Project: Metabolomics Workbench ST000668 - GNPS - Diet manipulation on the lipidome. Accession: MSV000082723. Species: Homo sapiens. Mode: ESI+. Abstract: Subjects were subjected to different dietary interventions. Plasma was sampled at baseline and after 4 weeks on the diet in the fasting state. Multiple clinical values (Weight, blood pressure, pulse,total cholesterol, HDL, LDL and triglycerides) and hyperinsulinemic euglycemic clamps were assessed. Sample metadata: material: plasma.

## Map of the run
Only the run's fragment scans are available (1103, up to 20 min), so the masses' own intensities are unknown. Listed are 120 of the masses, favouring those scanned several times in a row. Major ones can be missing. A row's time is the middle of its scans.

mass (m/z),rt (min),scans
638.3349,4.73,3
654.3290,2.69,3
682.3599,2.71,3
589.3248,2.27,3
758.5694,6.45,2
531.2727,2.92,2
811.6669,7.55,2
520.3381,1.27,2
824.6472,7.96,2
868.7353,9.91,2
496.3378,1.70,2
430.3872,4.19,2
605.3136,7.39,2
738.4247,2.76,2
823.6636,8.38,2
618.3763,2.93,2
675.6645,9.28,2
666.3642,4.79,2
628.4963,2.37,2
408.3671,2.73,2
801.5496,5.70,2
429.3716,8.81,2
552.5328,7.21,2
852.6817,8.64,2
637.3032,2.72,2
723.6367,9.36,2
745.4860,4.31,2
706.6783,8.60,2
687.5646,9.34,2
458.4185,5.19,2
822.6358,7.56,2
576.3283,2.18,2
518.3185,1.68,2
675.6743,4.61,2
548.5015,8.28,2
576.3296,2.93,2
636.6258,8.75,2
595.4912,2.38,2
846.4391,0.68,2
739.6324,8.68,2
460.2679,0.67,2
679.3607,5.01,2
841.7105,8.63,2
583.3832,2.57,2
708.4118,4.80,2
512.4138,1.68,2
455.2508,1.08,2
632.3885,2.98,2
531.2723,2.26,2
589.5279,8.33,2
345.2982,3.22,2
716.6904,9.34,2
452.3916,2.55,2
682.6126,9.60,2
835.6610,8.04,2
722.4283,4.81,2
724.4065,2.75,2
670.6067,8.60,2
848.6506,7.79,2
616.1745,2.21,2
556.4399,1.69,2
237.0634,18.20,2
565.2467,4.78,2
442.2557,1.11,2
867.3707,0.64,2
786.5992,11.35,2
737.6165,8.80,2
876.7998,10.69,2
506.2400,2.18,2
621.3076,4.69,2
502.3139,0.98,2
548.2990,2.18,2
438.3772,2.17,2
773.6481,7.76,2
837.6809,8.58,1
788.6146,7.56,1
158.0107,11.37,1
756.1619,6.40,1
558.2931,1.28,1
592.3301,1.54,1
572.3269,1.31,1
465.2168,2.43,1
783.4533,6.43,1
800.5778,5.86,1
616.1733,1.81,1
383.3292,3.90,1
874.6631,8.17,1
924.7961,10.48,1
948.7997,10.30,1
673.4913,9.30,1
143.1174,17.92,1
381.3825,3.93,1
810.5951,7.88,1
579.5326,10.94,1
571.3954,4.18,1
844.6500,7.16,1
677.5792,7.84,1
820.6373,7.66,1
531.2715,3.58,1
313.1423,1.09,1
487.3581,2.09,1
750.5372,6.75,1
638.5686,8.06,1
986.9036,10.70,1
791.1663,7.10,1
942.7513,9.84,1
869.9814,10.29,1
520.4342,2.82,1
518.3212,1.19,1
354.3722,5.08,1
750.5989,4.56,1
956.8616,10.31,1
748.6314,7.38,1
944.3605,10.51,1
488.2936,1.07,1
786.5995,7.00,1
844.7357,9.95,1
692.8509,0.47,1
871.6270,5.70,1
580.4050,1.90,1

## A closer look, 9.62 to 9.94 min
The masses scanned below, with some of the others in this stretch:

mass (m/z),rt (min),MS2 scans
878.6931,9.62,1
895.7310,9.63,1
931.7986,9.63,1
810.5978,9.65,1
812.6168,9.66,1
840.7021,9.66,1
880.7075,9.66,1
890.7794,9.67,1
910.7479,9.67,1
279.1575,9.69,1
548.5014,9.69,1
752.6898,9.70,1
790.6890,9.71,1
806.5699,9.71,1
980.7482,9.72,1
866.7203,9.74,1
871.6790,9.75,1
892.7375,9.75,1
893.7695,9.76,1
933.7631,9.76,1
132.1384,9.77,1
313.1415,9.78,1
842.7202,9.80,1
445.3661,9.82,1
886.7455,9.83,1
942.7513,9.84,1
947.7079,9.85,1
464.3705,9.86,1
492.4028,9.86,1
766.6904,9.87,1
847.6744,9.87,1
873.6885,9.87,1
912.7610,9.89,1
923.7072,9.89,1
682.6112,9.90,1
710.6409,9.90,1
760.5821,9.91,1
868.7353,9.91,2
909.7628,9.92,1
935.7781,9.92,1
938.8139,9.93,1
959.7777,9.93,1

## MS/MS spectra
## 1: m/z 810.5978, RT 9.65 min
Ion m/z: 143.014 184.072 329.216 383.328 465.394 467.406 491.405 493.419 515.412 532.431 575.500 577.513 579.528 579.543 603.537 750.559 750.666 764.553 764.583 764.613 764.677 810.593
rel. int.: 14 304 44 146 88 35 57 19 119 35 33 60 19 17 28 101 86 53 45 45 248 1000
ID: Fragments are those of a phosphatidylcholine. Mass fits PC 38:4, C46H84NO8P, as [M+H]+.
Assigned peaks:
  383.328 C27H43O+
  465.394 C29H53O4+
  467.406 C29H55O4+
  575.500 C37H67O4+
  603.537 C39H71O4+
  750.559 C44H79O7P+•
  810.593 C46H85NO8P+ precursor

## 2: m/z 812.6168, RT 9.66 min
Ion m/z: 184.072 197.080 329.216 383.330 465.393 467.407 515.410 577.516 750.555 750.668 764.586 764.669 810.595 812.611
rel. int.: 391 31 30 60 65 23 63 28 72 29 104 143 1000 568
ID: Tentative composition C46H87NO8P+. A better scan would help confirm this.

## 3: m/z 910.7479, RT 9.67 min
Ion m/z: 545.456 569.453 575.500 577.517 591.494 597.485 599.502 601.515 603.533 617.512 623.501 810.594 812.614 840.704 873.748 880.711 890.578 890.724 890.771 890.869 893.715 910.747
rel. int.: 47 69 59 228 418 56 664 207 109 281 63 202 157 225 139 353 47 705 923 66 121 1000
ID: Tentative composition C57H100NO7+.
Assigned peaks:
  545.456 C35H61O4+
  569.453 C37H61O4+
  575.500 C37H67O4+
  577.517 C37H69O4+
  591.494 C37H67O5+
  597.485 C39H65O4+
  599.502 C39H67O4+
  601.515 C39H69O4+
  603.533 C39H71O4+
  617.512 C39H69O5+
  623.501 C41H67O4+
  840.704 C53H94NO6+ (loss of C4H6O)
  880.711 C56H96O7+•
  910.747 C57H100NO7+ precursor

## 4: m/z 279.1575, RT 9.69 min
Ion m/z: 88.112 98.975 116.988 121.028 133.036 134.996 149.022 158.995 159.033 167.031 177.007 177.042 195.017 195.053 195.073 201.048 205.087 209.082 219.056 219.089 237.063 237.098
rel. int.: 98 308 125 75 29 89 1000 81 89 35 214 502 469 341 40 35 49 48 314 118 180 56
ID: Ion formula C16H23O4+; adduct and structure open. Some main peaks are unassigned, so the spectrum may be mixed.

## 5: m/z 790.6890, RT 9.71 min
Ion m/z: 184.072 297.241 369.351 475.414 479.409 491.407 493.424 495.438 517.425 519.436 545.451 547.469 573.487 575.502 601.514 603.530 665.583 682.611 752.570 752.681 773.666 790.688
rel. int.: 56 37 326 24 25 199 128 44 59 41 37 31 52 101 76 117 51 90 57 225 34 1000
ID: triacylglycerol; TG 46:3; C49H88O6; [M+NH4]+.
Assigned peaks:
  297.241 C18H33O3+
  369.351 C27H45+
  475.414 C31H55O3+
  479.409 C30H55O4+
  491.407 C31H55O4+
  493.424 C31H57O4+
  495.438 C31H59O4+
  517.425 C33H57O4+
  547.469 C35H63O4+
  573.487 C37H65O4+
  575.502 C37H67O4+
  603.530 C39H71O4+ (loss of C10H21NO2)
  773.666 C49H89O6+ (loss of NH3)
  790.688 C49H92NO6+ precursor

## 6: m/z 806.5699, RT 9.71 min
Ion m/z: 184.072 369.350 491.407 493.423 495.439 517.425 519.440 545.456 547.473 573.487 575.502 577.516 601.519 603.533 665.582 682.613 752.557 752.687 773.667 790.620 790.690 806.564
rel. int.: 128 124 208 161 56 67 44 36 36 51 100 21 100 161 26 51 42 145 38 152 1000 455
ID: Tentative composition C46H81NO8P+. Some main peaks are unassigned, so the spectrum may be mixed.

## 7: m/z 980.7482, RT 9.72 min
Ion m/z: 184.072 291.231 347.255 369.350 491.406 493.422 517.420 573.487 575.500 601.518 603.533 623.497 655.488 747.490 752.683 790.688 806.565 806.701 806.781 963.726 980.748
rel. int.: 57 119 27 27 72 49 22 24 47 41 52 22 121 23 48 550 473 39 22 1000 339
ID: Tentative composition C58H103NNaO9+. Another ion of the same compound would help confirm this.
Assigned peaks:
  291.231 C19H31O2+
  655.488 C39H68NaO6+
  963.726 C58H100NaO9+ (loss of NH3)
  980.748 C58H103NNaO9+ precursor

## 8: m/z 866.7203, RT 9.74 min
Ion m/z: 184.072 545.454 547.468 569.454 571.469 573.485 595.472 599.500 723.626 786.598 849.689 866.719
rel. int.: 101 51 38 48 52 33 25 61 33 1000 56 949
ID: Ion formula C55H96NO6+; adduct and structure open.

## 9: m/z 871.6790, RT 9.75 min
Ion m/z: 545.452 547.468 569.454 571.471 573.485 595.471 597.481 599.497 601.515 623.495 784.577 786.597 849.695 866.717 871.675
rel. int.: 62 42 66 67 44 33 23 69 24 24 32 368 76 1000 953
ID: Tentative composition C55H92NaO6+.

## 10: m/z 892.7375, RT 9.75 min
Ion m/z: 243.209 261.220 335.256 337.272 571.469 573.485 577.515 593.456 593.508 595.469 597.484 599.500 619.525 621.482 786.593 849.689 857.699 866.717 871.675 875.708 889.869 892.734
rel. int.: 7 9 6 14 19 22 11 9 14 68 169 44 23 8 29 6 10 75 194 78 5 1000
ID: Ion formula C57H98NO6+; adduct and structure open.
Assigned peaks:
  261.220 C18H29O+
  337.272 C21H37O3+
  571.469 C37H63O4+
  573.485 C37H65O4+
  577.515 C37H69O4+
  593.456 C39H61O4+
  595.469 C39H63O4+
  597.484 C39H65O4+
  599.500 C39H67O4+
  619.525 C39H71O5+
  857.699 C57H93O5+ (loss of H2O + NH3)
  866.717 C55H96NO6+ (loss of C2H2)
  875.708 C57H95O6+ (loss of NH3)
  892.734 C57H98NO6+ precursor

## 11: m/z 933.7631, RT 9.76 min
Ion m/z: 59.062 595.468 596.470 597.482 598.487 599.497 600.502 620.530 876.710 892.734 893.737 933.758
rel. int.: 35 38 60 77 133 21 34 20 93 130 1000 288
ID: Tentative composition C59H101N2O6+. Another ion of the same compound would help confirm this.
Assigned peaks:
  596.470 C38H62NO4+
  597.482 C34H65N2O6+
  598.487 C41H62N2O+•
  876.710 C56H94NO6+ (loss of C3H7N)
  892.734 C57H98NO6+ (loss of C2H3N)
  893.737 C56H97N2O6+ (loss of C3H4)
  933.758 C59H101N2O6+ precursor

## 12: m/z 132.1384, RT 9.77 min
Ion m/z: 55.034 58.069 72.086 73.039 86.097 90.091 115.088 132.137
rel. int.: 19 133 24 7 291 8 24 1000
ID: C7H18NO+; most likely C7H17NO as [M+H]+. No structure assigned. Likely class: Organonitrogen compounds.
Assigned peaks:
  86.097 C5H12N+ (loss of C2H6O)
  132.137 C7H18NO+ precursor

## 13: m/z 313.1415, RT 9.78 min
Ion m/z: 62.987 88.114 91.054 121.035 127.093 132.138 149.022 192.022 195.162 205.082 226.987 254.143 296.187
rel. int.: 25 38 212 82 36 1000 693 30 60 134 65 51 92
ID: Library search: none. No formula scored well. By mass alone: 132.138 C7H18NO+, 91.054 C7H7+.

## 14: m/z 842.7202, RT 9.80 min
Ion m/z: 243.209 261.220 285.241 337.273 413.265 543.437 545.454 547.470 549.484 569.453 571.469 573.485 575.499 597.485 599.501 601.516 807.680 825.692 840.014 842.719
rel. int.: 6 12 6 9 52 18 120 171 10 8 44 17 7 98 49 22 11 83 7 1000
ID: Level 3: TG 50:5 | C53H92O6 | [M+NH4]+. Only the total of carbons and double bonds is known.
Assigned peaks:
  261.220 C18H29O+
  337.273 C21H37O3+
  543.437 C35H59O4+
  545.454 C35H61O4+
  547.470 C35H63O4+
  549.484 C35H65O4+
  569.453 C37H61O4+
  571.469 C37H63O4+
  573.485 C37H65O4+
  597.485 C39H65O4+
  599.501 C39H67O4+
  601.516 C39H69O4+
  825.692 C53H93O6+ (loss of NH3)
  842.719 C53H96NO6+ precursor

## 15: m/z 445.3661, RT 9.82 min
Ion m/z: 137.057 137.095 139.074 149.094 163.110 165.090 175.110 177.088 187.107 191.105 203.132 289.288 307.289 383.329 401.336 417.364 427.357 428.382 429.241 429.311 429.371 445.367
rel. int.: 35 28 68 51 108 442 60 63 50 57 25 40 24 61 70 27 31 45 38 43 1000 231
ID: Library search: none. Ranked ion formulas (unconfirmed): C29H49O3+ 0.92. If C29H49O3+: peaks explained: 383.329 C27H43O+, 289.288 C21H37+, 175.110 C12H15O+, 165.090 C10H13O2+.

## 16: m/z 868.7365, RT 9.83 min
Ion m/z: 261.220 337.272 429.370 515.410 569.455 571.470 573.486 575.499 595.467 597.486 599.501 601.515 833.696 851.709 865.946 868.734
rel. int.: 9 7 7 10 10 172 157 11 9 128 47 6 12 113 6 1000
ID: Lipid: TG 52:6 (C55H94O6, [M+NH4]+). Sum composition; the individual chains are not resolved.
Assigned peaks:
  261.220 C18H29O+
  429.370 C29H49O2+
  515.410 C33H55O4+
  569.455 C37H61O4+
  571.470 C37H63O4+
  573.486 C37H65O4+
  575.499 C37H67O4+
  597.486 C39H65O4+
  599.501 C39H67O4+
  833.696 C55H93O5+ (loss of H2O + NH3)
  851.709 C55H95O6+ (loss of NH3)
  868.734 C55H98NO6+ precursor

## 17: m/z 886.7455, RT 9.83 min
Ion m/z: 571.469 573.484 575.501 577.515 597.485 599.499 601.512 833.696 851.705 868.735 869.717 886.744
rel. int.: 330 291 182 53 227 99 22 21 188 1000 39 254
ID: Ion formula C55H100NO7+; adduct and structure open.
Assigned peaks:
  571.469 C37H63O4+
  573.484 C37H65O4+
  575.501 C37H67O4+
  597.485 C39H65O4+
  599.499 C39H67O4+
  868.735 C55H98NO6+ (loss of H2O)
  886.744 C55H100NO7+ precursor

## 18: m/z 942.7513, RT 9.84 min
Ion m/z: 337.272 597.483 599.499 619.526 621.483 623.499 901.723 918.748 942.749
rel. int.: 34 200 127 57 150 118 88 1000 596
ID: Ion formula C61H100NO6+; adduct and structure open.

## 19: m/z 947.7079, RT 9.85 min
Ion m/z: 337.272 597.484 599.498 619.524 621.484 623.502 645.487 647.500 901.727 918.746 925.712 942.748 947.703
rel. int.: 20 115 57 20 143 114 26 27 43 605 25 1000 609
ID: Tentative composition C61H96NaO6+. Some main peaks are unassigned, so the spectrum may be mixed.

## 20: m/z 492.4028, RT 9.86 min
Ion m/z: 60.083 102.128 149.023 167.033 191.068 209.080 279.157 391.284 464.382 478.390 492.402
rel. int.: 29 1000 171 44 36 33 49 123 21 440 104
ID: Ion formula C30H54NO4+; adduct and structure open.
Assigned peaks:
  102.128 C6H16N+
  149.023 C8H5O3+
  167.033 C8H7O4+
  279.157 C16H23O4+
  391.284 C24H39O4+ (loss of C6H15N)
  478.390 C29H52NO4+ (loss of CH2)
  492.402 C30H54NO4+ precursor

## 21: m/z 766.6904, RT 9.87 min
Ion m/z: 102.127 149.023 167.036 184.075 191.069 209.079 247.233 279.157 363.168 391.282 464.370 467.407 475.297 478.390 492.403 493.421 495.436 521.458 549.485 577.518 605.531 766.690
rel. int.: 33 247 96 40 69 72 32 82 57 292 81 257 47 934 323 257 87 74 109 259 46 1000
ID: [M+NH4]+ of TG 44:1, C47H88O6 (rule-based lipid annotation).
Assigned peaks:
  149.023 C8H5O3+
  279.157 C16H23O4+
  391.282 C24H39O4+
  467.407 C29H55O4+
  521.458 C33H61O4+
  549.485 C35H65O4+
  577.518 C37H69O4+ (loss of C10H23NO2)
  766.690 C47H92NO6+ precursor

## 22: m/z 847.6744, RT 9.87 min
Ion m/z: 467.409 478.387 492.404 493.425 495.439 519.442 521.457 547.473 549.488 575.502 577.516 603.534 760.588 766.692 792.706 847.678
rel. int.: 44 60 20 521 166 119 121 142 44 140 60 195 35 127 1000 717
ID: Appears at about the same time as scan 14, and the two masses fit one molecule, C53H92O6, as [M+NH4]+ there and [M+Na]+ here. That would make the ion C53H92NaO6+.
Assigned peaks:
  493.425 C31H57O4+
  519.442 C33H59O4+
  521.457 C33H61O4+
  547.473 C35H63O4+
  847.678 C53H92NaO6+ precursor

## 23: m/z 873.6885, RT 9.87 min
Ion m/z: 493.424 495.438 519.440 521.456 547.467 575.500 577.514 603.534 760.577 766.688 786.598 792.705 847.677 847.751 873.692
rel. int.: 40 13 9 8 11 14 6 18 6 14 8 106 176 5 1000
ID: Comes out with scan 16, and the two masses fit one molecule, C55H94O6, as [M+NH4]+ there and [M+Na]+ here. That would make the ion C55H94NaO6+.
Assigned peaks:
  547.467 C33H64NaO4+
  873.692 C55H94NaO6+ precursor

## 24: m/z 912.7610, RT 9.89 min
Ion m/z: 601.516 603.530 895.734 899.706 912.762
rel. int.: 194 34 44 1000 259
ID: Tentative composition C57H102NO7+. A better scan would help confirm this. Some main peaks are unassigned, so the spectrum may be mixed.

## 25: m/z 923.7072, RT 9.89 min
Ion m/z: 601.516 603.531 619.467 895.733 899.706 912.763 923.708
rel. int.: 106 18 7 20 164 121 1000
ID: Ion formula C59H96NaO6+; adduct and structure open. Another ion of the same compound would help confirm this.

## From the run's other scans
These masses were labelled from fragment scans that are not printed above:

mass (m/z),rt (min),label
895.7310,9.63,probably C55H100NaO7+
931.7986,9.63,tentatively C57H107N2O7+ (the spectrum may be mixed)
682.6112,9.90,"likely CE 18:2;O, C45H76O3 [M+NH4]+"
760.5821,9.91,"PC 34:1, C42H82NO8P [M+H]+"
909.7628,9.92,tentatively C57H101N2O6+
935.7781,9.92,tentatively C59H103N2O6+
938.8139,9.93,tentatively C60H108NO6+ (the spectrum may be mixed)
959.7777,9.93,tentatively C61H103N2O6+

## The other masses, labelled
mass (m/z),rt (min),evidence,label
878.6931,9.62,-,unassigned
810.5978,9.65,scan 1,"PC 38:4, C46H84NO8P [M+H]+"
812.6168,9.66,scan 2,tentatively C46H87NO8P+
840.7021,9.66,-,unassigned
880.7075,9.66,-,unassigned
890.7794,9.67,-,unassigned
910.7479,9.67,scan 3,tentatively C57H100NO7+
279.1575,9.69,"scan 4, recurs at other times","probably C16H23O4+ (the spectrum may be mixed) (perhaps background, or a peak's tail)"
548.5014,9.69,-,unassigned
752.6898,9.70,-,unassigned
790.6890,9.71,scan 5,"TG 46:3, C49H88O6 [M+NH4]+"
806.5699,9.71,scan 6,tentatively C46H81NO8P+ (the spectrum may be mixed)
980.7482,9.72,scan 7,tentatively C58H103NNaO9+
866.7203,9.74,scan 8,probably C55H96NO6+
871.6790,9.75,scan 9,tentatively C55H92NaO6+
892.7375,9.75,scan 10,C57H98NO6+
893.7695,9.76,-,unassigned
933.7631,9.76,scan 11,tentatively C59H101N2O6+
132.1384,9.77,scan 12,probably C7H17NO [M+H]+
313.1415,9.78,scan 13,unassigned
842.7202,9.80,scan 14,"TG 50:5, C53H92O6 [M+NH4]+"
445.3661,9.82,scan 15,unassigned
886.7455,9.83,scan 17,C55H100NO7+
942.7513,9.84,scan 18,probably C61H100NO6+
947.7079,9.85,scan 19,tentatively C61H96NaO6+ (the spectrum may be mixed)
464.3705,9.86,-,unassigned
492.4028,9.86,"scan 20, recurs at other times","C30H54NO4+ (perhaps background, or a peak's tail)"
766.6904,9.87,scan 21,"TG 44:1, C47H88O6 [M+NH4]+"
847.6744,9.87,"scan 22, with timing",probably [M+Na]+ of the molecule that gives 842.7202 (TG 50:5)
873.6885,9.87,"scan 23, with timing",probably [M+Na]+ of the molecule that gives 868.7353 (TG 52:6)
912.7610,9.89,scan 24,tentatively C57H102NO7+ (the spectrum may be mixed)
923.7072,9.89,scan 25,probably C59H96NaO6+
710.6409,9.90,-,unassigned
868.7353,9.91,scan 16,"TG 52:6, C55H94O6 [M+NH4]+"

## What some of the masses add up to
- At 9.80 min, 2 masses probably come from one molecule, TG 50:5 (C53H92O6): 842.7202 [M+NH4]+ and 847.6744 [M+Na]+.
- At 9.91 min, 2 masses probably come from one molecule, TG 52:6 (C55H94O6): 868.7353 [M+NH4]+ and 873.6885 [M+Na]+.